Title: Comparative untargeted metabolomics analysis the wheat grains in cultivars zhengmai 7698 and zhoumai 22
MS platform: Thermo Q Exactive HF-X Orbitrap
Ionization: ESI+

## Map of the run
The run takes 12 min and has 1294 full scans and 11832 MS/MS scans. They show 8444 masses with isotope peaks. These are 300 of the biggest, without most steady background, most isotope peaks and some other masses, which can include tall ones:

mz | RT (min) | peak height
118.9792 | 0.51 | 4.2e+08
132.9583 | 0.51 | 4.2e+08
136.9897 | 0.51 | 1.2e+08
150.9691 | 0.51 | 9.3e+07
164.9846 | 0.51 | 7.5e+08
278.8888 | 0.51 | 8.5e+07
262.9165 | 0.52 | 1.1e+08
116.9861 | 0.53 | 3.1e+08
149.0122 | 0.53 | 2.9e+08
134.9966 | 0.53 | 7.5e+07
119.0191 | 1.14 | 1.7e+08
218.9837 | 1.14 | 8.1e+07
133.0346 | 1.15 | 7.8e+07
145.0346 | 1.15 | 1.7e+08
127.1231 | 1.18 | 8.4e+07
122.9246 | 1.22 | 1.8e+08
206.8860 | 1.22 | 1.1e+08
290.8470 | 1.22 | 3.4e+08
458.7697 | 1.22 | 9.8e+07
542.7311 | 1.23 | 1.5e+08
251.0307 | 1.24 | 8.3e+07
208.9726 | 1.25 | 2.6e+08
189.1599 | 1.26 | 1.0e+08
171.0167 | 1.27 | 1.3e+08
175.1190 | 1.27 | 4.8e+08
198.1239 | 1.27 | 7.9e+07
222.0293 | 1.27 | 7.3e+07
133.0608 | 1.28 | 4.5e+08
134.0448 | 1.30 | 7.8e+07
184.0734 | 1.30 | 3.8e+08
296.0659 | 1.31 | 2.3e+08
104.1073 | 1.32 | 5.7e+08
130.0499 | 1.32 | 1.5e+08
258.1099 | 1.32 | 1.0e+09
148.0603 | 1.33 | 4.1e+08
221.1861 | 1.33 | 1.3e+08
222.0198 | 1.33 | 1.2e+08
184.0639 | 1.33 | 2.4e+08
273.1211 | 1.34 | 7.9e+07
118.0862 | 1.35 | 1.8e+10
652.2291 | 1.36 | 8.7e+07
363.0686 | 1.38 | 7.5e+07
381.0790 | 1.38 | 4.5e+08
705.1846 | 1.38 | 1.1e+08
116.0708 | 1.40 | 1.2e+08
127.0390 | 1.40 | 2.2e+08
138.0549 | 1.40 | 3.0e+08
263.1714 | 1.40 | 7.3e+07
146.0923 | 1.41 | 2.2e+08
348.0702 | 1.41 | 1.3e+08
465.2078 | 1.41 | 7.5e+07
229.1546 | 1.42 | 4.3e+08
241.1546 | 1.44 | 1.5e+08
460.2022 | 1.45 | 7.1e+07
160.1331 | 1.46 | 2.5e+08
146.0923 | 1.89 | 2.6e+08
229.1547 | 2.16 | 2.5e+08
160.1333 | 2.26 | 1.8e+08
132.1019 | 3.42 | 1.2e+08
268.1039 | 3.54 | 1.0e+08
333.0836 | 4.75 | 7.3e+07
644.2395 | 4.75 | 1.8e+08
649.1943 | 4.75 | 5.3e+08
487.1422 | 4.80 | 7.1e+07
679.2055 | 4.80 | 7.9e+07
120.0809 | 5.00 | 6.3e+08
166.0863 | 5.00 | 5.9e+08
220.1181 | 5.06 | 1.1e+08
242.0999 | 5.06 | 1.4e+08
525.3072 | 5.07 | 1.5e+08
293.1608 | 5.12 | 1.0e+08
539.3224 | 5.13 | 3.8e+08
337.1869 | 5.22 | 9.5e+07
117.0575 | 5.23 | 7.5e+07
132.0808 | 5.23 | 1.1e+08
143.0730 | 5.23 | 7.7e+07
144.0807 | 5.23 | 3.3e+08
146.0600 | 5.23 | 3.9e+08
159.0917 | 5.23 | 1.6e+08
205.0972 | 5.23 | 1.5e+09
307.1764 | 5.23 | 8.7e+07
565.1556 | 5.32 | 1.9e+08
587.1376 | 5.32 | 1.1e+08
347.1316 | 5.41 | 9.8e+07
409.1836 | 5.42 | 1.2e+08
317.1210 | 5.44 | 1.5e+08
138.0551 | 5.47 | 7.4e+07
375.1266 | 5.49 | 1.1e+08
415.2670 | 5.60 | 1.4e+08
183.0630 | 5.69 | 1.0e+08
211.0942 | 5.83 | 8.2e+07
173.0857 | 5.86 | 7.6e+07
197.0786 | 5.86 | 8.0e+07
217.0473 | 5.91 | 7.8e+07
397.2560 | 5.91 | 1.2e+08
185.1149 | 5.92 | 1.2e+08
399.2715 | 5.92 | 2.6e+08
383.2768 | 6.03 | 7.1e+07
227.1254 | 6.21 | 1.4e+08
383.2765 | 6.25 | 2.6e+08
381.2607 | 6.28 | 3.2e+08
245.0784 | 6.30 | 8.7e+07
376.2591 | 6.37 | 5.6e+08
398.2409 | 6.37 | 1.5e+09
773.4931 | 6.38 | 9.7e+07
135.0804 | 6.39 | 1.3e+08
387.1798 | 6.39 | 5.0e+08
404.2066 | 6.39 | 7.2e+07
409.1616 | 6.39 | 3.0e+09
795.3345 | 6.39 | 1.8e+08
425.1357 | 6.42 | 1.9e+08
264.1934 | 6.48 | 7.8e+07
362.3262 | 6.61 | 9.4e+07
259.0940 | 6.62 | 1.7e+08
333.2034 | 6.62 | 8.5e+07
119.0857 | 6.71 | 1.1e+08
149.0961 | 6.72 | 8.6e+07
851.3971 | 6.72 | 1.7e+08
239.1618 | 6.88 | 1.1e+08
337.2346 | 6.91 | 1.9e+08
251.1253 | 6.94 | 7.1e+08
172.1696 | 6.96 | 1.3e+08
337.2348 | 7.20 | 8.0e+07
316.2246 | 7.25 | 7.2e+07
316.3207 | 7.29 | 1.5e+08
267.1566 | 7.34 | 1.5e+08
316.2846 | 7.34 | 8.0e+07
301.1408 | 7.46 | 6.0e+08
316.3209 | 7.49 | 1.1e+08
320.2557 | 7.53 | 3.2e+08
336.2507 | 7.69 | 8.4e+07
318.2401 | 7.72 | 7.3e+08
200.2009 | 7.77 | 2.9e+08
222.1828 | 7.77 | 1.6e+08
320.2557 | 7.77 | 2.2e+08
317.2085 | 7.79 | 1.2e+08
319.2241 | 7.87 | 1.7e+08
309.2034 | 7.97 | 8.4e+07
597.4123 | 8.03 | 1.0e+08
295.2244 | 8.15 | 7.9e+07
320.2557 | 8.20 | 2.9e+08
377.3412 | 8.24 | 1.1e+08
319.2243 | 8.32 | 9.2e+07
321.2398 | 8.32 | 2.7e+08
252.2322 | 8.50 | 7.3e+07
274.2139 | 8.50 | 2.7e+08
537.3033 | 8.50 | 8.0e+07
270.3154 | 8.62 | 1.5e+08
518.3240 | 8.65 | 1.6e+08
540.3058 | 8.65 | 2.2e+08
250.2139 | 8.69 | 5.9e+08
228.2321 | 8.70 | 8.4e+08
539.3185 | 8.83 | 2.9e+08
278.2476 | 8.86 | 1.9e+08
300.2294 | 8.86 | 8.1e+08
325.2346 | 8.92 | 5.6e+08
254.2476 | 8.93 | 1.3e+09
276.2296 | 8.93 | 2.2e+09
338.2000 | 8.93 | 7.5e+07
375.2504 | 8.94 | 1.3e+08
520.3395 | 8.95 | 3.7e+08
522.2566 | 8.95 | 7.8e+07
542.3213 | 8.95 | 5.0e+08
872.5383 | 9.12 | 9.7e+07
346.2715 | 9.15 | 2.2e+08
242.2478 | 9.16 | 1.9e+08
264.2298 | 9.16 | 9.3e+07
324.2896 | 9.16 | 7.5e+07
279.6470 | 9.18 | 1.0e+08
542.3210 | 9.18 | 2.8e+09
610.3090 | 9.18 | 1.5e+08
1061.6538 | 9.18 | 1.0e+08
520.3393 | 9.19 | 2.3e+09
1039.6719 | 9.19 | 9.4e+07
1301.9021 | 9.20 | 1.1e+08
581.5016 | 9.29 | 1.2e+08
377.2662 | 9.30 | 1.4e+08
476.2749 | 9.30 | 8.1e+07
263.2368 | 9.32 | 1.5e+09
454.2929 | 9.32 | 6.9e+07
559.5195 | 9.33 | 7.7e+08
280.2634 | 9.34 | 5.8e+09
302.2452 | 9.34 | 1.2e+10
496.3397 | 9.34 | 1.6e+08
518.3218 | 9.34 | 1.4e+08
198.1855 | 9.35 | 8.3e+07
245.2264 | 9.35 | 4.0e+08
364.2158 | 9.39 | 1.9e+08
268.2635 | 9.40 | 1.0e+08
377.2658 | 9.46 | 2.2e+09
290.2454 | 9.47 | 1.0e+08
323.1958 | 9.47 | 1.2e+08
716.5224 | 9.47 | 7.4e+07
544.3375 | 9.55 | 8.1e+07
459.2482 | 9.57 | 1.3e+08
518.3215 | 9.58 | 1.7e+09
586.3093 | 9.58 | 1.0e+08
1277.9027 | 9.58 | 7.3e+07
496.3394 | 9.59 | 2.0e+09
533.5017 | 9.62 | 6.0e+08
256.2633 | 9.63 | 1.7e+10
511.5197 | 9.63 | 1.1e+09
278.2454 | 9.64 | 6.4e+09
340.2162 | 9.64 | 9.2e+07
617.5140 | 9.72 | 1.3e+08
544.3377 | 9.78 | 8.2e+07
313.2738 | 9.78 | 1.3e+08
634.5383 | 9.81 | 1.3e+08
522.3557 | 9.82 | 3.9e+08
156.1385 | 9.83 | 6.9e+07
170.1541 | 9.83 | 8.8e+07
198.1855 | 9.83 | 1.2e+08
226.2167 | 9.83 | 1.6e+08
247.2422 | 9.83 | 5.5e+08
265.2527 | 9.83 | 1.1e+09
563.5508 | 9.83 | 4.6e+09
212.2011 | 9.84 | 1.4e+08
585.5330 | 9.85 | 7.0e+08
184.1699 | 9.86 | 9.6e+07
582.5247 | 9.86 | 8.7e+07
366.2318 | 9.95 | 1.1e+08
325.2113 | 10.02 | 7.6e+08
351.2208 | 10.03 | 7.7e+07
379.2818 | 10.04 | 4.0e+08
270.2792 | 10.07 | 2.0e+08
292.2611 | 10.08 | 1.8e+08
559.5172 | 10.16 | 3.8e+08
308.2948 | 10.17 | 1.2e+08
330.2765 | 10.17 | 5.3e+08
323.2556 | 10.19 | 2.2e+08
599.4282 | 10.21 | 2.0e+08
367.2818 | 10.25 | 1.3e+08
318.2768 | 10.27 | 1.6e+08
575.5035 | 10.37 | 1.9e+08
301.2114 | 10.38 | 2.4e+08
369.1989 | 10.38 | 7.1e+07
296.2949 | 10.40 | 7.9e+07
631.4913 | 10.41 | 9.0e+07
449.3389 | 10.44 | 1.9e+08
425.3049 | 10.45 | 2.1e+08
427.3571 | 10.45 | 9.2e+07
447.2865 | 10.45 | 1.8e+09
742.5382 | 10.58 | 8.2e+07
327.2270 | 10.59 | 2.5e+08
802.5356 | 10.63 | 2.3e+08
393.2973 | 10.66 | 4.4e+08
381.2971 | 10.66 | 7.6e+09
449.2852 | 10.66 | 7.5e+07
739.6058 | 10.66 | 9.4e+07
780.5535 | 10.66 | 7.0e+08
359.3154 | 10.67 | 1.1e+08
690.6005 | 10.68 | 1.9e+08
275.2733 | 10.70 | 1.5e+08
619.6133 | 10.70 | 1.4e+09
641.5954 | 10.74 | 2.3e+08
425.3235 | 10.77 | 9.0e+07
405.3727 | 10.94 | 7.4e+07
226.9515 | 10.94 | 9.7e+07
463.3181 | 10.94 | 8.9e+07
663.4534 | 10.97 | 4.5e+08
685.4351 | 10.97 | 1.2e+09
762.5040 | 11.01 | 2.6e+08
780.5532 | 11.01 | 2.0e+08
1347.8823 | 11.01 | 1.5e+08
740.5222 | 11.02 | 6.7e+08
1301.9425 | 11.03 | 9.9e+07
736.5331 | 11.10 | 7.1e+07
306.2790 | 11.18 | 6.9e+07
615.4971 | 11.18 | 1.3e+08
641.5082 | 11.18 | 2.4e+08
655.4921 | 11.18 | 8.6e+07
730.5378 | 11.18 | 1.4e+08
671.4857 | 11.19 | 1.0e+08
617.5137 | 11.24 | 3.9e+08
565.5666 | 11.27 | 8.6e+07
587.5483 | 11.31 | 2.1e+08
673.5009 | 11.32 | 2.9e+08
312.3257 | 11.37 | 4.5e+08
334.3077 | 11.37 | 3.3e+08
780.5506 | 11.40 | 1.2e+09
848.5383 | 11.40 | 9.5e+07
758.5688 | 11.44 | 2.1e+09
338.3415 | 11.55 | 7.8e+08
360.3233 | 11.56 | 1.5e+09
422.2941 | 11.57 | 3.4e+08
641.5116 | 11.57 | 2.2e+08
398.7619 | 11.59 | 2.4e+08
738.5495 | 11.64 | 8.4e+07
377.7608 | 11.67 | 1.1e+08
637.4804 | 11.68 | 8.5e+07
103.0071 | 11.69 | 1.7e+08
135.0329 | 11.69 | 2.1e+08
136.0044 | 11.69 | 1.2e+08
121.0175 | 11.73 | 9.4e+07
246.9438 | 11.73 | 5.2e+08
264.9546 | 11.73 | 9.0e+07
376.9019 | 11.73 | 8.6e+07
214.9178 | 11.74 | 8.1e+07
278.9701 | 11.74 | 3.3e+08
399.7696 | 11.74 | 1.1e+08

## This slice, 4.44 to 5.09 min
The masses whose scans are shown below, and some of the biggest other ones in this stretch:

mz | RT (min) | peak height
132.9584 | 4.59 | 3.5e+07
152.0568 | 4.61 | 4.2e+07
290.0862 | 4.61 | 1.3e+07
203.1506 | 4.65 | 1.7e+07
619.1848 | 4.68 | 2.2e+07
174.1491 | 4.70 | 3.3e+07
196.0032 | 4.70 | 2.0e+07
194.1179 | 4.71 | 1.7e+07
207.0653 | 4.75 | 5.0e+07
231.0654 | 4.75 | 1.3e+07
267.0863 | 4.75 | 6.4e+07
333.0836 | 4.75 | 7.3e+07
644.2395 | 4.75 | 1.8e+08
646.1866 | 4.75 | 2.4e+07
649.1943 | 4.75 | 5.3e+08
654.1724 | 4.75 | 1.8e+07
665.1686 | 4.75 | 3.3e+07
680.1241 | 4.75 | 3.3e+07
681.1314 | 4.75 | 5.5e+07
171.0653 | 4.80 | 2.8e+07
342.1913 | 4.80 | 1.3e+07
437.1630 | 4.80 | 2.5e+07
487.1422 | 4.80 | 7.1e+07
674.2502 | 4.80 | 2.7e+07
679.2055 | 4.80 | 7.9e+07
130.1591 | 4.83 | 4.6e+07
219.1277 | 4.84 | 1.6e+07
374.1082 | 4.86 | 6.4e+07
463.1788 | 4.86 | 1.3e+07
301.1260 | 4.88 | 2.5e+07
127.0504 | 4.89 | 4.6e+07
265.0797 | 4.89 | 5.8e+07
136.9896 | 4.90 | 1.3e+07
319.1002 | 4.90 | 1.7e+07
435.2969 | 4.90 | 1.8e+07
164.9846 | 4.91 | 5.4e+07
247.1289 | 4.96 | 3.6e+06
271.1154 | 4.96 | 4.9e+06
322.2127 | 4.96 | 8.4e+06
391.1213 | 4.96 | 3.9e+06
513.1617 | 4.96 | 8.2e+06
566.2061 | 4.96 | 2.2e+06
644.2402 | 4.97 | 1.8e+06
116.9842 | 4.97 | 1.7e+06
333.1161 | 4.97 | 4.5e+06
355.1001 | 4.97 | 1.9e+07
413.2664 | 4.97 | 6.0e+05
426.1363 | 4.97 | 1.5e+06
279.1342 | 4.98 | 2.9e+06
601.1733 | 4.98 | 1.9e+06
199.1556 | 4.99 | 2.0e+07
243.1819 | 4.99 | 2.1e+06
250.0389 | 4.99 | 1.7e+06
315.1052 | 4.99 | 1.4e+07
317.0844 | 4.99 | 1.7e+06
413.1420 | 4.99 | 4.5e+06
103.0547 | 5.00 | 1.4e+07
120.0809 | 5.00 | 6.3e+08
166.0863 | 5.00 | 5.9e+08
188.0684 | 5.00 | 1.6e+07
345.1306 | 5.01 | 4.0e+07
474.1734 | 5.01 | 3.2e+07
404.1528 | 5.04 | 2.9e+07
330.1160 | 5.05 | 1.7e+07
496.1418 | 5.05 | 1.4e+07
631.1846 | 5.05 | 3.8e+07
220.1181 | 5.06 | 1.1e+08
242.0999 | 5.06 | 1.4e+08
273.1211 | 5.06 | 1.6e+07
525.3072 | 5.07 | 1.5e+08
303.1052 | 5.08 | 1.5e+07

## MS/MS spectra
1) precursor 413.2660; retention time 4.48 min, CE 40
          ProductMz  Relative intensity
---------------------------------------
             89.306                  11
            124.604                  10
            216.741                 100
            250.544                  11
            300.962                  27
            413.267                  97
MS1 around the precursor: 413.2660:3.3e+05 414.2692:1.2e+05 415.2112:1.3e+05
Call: Ion formula probably C24H38NaO4+. A better scan would help confirm this. Some main peaks are unassigned, so the spectrum may be mixed.

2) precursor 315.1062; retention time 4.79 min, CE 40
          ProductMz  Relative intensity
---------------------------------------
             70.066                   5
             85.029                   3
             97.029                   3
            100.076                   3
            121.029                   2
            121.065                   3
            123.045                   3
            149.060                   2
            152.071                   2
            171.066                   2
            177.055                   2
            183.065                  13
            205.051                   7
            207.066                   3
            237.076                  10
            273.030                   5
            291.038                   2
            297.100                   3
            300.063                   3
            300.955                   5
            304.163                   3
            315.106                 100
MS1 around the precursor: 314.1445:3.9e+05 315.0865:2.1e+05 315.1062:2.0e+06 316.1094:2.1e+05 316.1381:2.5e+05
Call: Losses from the precursor: C5H8O4 to 183.065. By mass alone: 152.071 C8H10NO2+, 123.045 C7H7O2+, 100.076 C5H10NO+, 97.029 C5H5O2+, 85.029 C4H5O2+, 70.066 C4H8N+. Possible markers: 70.066 (proline immonium).

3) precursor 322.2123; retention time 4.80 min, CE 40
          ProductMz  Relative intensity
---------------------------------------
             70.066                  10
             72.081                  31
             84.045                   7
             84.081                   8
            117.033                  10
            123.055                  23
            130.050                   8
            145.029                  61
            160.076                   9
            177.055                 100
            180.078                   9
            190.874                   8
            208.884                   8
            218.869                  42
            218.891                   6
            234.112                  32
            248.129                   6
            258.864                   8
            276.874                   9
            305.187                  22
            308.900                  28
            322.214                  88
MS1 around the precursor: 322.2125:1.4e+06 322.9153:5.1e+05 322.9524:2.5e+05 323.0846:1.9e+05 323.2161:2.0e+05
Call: C17H28N3O3+; most likely C17H27N3O3 as [M+H]+. No structure assigned. A better scan would help confirm this. Estimated probability 0.92.
Chance of each structure for C17H27N3O3 [M+H]+: COc1cc(C=CC(=O)NCCCNCCCCN)ccc1O (in silico) (16%); COc1cc(C=CC(=O)NCCCCNCCCN)ccc1O (14%); other (70%)
Fragment ions: 322.214 precursor; 305.187 C17H25N2O3+; 248.129 C14H18NO3+; 234.112 C13H16NO3+; 180.078 C8H10N3O2+; 177.055 C10H9O3+; 160.076 C10H10NO+; 145.029 C9H5O2+; 130.050 C5H8NO3+; 123.055 C6H7N2O+; 117.033 C8H5O+; 84.081 C5H10N+; 84.045 C4H6NO+; 72.081 C4H10N+; 70.066 C4H8N+

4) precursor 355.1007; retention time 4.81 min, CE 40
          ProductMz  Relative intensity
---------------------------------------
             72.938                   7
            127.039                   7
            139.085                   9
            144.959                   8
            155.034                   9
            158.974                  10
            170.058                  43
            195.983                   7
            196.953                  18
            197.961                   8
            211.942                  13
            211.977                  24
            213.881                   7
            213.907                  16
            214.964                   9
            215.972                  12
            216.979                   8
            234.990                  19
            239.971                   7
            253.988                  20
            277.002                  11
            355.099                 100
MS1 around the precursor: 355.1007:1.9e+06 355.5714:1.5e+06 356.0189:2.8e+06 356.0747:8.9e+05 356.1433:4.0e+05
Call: Ion formula C14H20NaO9+; adduct and structure open. A better scan would help confirm this.

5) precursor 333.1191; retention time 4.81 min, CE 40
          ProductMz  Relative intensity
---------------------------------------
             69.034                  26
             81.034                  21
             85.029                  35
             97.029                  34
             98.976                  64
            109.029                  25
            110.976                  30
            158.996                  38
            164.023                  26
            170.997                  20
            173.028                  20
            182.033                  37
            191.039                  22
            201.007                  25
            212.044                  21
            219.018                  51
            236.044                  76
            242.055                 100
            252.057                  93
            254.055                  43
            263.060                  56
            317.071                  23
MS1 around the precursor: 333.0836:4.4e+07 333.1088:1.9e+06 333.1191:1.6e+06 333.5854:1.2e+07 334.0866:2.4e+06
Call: By mass alone: 109.029 C6H5O2+, 97.029 C5H5O2+, 85.029 C4H5O2+, 81.034 C5H5O+, 69.034 C4H5O+. The spectrum may be mixed.

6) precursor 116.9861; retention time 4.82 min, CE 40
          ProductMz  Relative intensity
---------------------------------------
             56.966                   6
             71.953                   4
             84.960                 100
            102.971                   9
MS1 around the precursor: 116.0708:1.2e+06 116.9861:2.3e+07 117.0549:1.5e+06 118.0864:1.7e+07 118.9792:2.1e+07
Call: Reads as inorganic or metal-containing ion. Estimated probability 0.80.

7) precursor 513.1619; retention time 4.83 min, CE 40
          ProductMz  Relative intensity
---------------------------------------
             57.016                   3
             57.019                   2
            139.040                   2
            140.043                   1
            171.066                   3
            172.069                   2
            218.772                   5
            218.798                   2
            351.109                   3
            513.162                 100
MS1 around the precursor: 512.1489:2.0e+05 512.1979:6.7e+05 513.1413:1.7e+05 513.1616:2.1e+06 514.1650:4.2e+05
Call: Losses from the precursor: C6H10O5 to 351.109. By mass alone: 139.040 C7H7O3+.

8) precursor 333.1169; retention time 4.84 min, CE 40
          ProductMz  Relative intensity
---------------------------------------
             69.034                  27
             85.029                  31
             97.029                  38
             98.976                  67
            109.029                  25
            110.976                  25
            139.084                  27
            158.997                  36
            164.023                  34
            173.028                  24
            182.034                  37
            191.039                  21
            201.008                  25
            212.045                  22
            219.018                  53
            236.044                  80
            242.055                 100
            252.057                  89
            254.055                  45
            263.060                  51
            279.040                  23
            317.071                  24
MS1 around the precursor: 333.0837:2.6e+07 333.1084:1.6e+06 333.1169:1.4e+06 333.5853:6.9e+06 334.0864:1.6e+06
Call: Ion formula C12H22NaO9+; adduct and structure open. A better scan would help confirm this. The spectrum may be mixed.

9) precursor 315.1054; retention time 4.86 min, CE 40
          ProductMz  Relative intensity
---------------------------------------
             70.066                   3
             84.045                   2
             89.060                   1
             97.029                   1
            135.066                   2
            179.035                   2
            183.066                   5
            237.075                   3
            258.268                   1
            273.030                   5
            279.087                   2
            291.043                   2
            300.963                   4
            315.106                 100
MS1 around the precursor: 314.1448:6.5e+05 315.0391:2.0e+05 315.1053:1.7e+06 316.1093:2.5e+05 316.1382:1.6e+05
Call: By mass alone: 135.066 C5H11O4+, 97.029 C5H5O2+, 89.060 C4H9O2+, 84.045 C4H6NO+, 70.066 C4H8N+. Possible markers: 89.060 (polyethylene glycol unit), 84.045 (glutamate or glutamine fragment), 70.066 (proline immonium).

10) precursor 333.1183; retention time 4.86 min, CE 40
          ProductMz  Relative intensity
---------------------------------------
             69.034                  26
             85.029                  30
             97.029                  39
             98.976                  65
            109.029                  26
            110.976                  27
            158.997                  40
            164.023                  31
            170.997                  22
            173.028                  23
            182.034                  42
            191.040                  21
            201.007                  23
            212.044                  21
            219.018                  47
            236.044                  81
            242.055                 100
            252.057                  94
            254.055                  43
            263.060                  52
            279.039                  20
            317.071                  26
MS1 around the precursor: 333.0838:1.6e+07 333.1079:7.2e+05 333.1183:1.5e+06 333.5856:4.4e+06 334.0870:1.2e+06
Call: Ion formula C14H21O9+; adduct and structure open. Another ion of the same compound would help confirm this. The spectrum may be mixed.

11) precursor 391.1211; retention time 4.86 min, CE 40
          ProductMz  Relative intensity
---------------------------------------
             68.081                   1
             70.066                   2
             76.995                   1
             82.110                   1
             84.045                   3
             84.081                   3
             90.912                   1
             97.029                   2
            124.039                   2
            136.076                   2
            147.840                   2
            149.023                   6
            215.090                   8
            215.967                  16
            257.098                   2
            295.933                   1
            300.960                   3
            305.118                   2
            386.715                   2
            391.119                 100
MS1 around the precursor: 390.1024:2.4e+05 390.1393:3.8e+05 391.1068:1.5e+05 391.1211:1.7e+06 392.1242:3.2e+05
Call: Losses from the precursor: C6H8O6 to 215.090. By mass alone: 124.039 C6H6NO2+, 97.029 C5H5O2+, 84.081 C5H10N+, 84.045 C4H6NO+, 70.066 C4H8N+. Possible markers: 84.081 (lysine or pipecolate immonium), 84.045 (glutamate or glutamine fragment).

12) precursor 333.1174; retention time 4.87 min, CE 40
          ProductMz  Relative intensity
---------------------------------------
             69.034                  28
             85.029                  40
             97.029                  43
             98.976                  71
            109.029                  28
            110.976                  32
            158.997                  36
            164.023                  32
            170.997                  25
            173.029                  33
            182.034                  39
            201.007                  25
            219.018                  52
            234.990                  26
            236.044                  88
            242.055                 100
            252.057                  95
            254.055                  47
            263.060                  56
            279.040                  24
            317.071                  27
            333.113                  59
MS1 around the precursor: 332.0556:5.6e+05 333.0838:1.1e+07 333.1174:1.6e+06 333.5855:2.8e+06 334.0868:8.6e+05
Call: Ion formula C12H22NaO9+; adduct and structure open. A better scan would help confirm this. The spectrum may be mixed.

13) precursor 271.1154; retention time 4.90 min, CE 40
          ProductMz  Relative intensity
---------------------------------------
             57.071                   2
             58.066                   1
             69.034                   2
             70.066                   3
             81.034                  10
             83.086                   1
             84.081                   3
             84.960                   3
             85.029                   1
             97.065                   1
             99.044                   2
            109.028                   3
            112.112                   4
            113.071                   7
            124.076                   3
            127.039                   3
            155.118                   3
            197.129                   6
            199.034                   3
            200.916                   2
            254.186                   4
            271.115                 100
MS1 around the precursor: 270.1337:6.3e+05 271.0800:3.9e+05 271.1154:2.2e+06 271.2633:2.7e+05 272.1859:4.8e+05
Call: By mass alone: 155.118 C8H15N2O+, 124.076 C7H10NO+, 113.071 C5H9N2O+, 112.112 C7H14N+, 99.044 C5H7O2+, 97.065 C6H9O+, 85.029 C4H5O2+, 84.081 C5H10N+, 83.086 C6H11+, 81.034 C5H5O+, 70.066 C4H8N+, 69.034 C4H5O+, 58.066 C3H8N+, 57.071 C4H9+. Possible markers: 84.081 (lysine or pipecolate immonium), 70.066 (proline immonium).

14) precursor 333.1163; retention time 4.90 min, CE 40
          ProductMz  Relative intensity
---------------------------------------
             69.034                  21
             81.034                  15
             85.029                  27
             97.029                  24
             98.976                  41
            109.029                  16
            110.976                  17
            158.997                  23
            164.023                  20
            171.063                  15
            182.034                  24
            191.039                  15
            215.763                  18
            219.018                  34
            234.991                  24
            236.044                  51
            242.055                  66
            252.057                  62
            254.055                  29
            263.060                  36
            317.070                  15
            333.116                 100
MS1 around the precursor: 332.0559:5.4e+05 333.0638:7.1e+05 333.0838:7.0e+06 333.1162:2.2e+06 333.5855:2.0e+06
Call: Ion formula C12H22NaO9+; adduct and structure open. A better scan would help confirm this. The spectrum may be mixed.

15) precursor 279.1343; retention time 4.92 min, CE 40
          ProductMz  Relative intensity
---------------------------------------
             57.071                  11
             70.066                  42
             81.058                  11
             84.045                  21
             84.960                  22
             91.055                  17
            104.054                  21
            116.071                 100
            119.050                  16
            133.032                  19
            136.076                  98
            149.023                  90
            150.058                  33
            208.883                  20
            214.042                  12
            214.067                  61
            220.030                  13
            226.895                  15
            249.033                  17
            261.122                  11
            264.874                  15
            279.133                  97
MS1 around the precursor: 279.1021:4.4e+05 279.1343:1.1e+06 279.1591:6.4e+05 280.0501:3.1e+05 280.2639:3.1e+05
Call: [M+H]+ of C14H18N2O4; a weak lead is tyrosyl-proline, NC(Cc1ccc(O)cc1)C(=O)N1CCCC1C(=O)O or something close to it. Estimated probability 0.68. Likely class: Carboxylic acids and derivatives. The spectrum may be mixed.
Chance of each structure for C14H18N2O4 [M+H]+: tyrosyl-proline, NC(Cc1ccc(O)cc1)C(=O)N1CCCC1C(=O)O (43%); other (57%)
Fragment ions: 279.133 precursor; 149.023 C8H5O3+; 136.076 C8H10NO+; 119.050 C8H7O+; 116.071 C5H10NO2+; 91.055 C7H7+; 84.045 C4H6NO+; 70.066 C4H8N+; 57.071 C4H9+

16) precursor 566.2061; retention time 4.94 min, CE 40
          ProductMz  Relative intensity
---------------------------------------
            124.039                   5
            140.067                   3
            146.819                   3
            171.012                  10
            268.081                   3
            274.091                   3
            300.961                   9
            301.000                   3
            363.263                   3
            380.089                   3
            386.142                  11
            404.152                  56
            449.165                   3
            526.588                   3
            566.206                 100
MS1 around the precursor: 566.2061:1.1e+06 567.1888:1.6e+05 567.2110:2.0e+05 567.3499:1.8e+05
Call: Ion formula probably C21H37NNaO15+. Estimated probability 0.66.
Fragment ions: 566.206 precursor; 449.165 C17H30NaO12+; 404.152 C15H27NNaO10+; 386.142 C15H25NNaO9+; 274.091 C9H17NNaO7+; 268.081 C12H14NO6+; 124.039 C6H6NO2+

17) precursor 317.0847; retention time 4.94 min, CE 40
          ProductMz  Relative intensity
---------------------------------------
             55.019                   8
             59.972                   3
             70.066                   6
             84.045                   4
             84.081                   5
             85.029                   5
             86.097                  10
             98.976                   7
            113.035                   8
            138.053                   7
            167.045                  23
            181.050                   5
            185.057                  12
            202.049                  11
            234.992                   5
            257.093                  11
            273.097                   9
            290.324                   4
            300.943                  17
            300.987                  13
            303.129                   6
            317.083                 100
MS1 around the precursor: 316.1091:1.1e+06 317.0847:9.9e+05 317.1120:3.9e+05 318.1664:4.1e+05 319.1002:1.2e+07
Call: Losses from the precursor: CO2 to 273.097. By mass alone: 113.035 C4H5N2O2+, 86.097 C5H12N+, 85.029 C4H5O2+, 84.081 C5H10N+, 84.045 C4H6NO+, 70.066 C4H8N+, 55.019 C3H3O+. Possible markers: 86.097 (leucine or isoleucine immonium), 84.081 (lysine or pipecolate immonium), 84.045 (glutamate or glutamine fragment). The spectrum may be mixed.

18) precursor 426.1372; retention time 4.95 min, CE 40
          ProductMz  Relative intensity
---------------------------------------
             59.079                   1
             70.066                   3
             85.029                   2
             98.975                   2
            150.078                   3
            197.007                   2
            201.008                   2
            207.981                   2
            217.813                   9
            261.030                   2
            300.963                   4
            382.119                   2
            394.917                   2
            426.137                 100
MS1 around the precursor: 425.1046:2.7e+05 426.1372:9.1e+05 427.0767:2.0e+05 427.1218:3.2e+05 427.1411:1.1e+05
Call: By mass alone: 150.078 C6H8N5+, 85.029 C4H5O2+, 70.066 C4H8N+. Possible markers: 70.066 (proline immonium).

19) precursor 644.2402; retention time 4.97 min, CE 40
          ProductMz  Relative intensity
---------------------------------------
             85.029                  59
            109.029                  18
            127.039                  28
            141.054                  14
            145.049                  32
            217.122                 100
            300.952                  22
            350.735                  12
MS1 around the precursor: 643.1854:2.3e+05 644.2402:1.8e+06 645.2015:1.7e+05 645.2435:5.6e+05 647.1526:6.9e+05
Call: Ion formula probably C25H42NO18+. Estimated probability 0.86.
Fragment ions: 217.122 C14H17O2+; 145.049 C6H9O4+; 141.054 C7H9O3+; 127.039 C6H7O3+; 109.029 C6H5O2+; 85.029 C4H5O2+

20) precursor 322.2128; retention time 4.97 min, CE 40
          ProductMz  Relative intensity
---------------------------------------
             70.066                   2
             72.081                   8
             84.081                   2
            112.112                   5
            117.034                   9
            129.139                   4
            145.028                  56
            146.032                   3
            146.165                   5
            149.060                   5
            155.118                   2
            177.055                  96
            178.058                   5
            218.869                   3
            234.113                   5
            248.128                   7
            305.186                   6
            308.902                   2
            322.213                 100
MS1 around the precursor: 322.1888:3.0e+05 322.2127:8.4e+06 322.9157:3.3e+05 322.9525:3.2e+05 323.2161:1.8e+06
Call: C17H28N3O3+; most likely C17H27N3O3 as [M+H]+. No structure assigned. Estimated probability 1.00. Likely class: Phenols.
Fragment ions: 322.213 precursor; 305.186 C17H25N2O3+; 248.128 C14H18NO3+; 234.113 C13H16NO3+; 177.055 C10H9O3+; 149.060 C9H9O2+; 146.165 C7H20N3+; 145.028 C9H5O2+; 117.034 C8H5O+; 112.112 C7H14N+; 72.081 C4H10N+

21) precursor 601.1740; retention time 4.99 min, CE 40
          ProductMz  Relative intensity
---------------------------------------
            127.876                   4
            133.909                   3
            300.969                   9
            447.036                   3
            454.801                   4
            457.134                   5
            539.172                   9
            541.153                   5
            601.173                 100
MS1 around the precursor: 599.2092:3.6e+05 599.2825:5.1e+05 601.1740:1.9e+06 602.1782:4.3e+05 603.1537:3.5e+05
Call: Ion formula probably C24H34NaO16+.

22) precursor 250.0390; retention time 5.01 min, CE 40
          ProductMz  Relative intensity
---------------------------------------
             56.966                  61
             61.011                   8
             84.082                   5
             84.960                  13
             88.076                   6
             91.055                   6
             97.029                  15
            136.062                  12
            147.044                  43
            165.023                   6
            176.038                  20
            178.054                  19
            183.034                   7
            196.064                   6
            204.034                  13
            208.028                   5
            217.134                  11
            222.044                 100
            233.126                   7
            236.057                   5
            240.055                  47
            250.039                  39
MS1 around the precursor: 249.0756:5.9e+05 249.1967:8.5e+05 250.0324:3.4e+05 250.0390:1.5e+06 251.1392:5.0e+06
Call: Reads as calcium adduct ion (CaC10H12NO4+). Estimated probability 0.60.

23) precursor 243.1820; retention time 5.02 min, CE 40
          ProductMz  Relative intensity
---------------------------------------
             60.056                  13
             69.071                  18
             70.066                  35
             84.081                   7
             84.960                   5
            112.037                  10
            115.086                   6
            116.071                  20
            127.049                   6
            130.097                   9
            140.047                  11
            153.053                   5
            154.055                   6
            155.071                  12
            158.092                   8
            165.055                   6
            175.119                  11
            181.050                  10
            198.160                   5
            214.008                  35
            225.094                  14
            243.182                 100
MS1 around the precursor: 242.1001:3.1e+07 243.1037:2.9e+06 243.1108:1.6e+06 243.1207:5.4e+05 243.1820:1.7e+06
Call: Losses from the precursor: C5H8 to 175.119. By mass alone: 116.071 C5H10NO2+, 84.081 C5H10N+, 70.066 C4H8N+, 69.071 C5H9+. Possible markers: 84.081 (lysine or pipecolate immonium), 70.066 (proline immonium). The spectrum may be mixed.

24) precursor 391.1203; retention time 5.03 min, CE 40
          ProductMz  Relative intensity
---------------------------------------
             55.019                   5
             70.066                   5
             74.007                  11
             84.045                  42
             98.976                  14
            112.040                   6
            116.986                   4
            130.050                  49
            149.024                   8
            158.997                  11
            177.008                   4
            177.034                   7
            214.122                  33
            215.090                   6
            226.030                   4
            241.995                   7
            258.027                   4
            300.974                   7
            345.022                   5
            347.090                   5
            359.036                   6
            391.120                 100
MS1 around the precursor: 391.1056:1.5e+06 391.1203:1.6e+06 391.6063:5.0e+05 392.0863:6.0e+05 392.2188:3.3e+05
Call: By mass alone: 130.050 C5H8NO3+, 112.040 C5H6NO2+, 84.045 C4H6NO+, 70.066 C4H8N+. Possible markers: 84.045 (glutamate or glutamine fragment). Tentative formulas, best first: C12H29N2O6P2S+ 0.19. The spectrum may be mixed.

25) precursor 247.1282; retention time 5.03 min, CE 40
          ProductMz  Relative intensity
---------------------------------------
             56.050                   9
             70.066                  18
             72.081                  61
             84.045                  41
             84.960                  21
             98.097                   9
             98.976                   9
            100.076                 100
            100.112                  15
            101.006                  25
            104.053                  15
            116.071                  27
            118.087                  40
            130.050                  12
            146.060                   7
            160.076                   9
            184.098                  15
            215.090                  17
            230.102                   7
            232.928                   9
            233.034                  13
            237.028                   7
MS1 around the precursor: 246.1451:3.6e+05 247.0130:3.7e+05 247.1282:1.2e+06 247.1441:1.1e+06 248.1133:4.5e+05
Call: C10H19N2O5+; most likely C10H18N2O5 as [M+H]+. No structure assigned. Estimated probability 0.95. Likely class: Carboxylic acids and derivatives.
Chance of each structure for C10H18N2O5 [M+H]+: gamma-glutamylvaline, CC(C)C(NC(=O)CCC(N)C(=O)O)C(=O)O (14%); 2-amino-5-[[(1S)-1-carboxybutyl]amino]-5-oxopentanoic acid, CCCC(NC(=O)CCC(N)C(=O)O)C(=O)O (6%); other (80%)
Fragment ions: 230.102 C10H16NO5+; 184.098 C9H14NO3+; 146.060 C9H8NO+; 130.050 C5H8NO3+; 118.087 C5H12NO2+; 116.071 C5H10NO2+; 100.112 C6H14N+; 100.076 C5H10NO+; 98.097 C6H12N+; 84.045 C4H6NO+; 72.081 C4H10N+; 70.066 C4H8N+; 56.050 C3H6N+

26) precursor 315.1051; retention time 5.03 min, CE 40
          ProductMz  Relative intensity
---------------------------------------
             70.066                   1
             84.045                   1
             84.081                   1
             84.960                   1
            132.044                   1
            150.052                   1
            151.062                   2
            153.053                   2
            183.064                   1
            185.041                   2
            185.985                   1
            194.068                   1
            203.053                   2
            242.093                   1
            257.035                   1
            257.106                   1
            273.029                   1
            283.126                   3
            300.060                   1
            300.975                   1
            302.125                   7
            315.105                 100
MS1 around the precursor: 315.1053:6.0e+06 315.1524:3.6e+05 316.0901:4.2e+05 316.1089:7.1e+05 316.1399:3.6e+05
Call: Losses from the precursor: C6H10O5 to 153.053. By mass alone: 84.081 C5H10N+, 84.045 C4H6NO+, 70.066 C4H8N+. Possible markers: 70.066 (proline immonium).

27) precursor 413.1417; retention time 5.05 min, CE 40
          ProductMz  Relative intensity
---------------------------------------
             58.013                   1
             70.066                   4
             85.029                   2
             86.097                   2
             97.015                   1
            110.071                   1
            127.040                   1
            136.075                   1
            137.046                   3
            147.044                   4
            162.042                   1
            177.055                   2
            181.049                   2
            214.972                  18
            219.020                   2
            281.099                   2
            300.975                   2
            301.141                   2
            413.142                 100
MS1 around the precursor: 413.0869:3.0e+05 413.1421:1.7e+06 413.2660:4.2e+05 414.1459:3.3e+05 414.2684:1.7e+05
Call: Ion formula probably C15H21N6O8+. A better scan would help confirm this. Estimated probability 0.75.
Fragment ions: 413.142 precursor; 281.099 C9H17N2O8+; 181.049 C7H7N3O3+•; 177.055 C10H9O3+; 162.042 C6H4N5O+; 147.044 C9H7O2+; 136.075 C8H10NO+; 127.040 C6H7O3+; 110.071 C5H8N3+; 86.097 C5H12N+; 85.029 C4H5O2+; 70.066 C4H8N+

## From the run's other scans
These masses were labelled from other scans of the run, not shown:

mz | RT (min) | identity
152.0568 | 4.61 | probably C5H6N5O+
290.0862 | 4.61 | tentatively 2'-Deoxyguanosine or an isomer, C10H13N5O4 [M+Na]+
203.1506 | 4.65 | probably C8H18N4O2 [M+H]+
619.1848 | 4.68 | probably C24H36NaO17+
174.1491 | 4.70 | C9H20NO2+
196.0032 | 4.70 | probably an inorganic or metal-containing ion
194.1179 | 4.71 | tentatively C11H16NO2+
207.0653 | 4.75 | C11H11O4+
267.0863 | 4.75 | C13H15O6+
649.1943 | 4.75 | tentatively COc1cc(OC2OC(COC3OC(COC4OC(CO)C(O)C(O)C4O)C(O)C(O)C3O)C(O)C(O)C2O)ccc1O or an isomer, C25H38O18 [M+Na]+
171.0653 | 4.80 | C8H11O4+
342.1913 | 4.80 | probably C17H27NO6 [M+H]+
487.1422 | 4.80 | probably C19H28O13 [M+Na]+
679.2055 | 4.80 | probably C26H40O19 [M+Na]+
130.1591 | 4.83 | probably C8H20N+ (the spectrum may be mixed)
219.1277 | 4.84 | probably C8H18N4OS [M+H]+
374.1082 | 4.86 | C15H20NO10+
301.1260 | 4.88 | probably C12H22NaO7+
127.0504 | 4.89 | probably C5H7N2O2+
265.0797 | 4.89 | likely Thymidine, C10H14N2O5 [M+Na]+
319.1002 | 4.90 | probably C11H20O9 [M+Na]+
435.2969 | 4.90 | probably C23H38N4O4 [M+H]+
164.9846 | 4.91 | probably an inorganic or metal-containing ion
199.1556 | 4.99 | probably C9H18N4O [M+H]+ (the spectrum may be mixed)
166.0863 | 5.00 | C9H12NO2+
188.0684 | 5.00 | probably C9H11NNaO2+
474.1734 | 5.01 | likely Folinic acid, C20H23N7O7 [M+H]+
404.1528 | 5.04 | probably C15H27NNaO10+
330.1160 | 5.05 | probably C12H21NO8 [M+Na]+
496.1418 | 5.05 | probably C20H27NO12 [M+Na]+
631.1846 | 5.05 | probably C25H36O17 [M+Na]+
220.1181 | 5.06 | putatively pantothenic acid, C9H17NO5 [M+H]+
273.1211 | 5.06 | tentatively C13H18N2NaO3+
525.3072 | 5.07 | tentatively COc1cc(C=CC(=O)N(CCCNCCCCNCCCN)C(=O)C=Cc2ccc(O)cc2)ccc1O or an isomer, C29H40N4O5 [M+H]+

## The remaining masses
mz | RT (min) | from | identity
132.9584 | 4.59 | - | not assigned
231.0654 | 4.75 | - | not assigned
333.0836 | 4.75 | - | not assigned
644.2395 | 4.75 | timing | probably [M+NH4]+ of the molecule that gives 649.1943 (C25H38O18)
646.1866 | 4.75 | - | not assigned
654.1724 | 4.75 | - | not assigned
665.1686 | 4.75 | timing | probably [M+K]+ of the molecule that gives 649.1943 (C25H38O18)
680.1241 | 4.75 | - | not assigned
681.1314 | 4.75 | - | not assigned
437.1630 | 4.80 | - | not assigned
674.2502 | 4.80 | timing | probably [M+NH4]+ of the molecule that gives 679.2055 (C26H40O19)
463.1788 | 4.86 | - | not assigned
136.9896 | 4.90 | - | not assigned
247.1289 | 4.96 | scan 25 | probably C10H18N2O5 [M+H]+
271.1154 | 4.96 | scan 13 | not assigned
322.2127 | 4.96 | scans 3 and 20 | probably C17H27N3O3 [M+H]+
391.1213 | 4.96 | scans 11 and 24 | not assigned
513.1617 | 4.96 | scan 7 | not assigned
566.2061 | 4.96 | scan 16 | tentatively C21H37NNaO15+
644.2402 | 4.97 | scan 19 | tentatively C25H42NO18+
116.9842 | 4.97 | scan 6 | probably an inorganic or metal-containing ion
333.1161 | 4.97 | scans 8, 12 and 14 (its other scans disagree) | probably C12H22NaO9+ (the spectrum may be mixed)
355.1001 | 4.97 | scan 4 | probably C14H20NaO9+
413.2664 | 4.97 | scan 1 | tentatively C24H38NaO4+ (the spectrum may be mixed)
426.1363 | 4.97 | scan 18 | not assigned
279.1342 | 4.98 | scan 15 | tentatively tyrosyl-proline or an isomer, C14H18N2O4 [M+H]+ (the spectrum may be mixed)
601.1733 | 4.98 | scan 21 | tentatively C24H34NaO16+
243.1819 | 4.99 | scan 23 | not assigned
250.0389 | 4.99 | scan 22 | probably a calcium adduct ion
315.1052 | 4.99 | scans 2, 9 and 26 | not assigned
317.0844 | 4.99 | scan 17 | not assigned
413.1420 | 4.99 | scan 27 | tentatively C15H21N6O8+
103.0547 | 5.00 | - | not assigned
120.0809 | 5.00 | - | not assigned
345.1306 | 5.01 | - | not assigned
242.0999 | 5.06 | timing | probably [M+Na]+ of the molecule that gives 220.1181 (putatively pantothenic acid)
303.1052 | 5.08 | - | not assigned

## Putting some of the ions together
- At 4.75 min, 3 masses probably come from one molecule, tentatively COc1cc(OC2OC(COC3OC(COC4OC(CO)C(O)C(O)C4O)C(O)C(O)C3O)C(O)C(O)C2O)ccc1O or an isomer (C25H38O18): 649.1943 [M+Na]+, 644.2395 [M+NH4]+ and 665.1686 [M+K]+.
- At 4.80 min, 2 masses probably come from one molecule, C26H40O19: 679.2055 [M+Na]+ and 674.2502 [M+NH4]+.
- At 5.06 min, 2 masses probably come from one molecule, putatively pantothenic acid (C9H17NO5): 220.1181 [M+H]+ and 242.0999 [M+Na]+.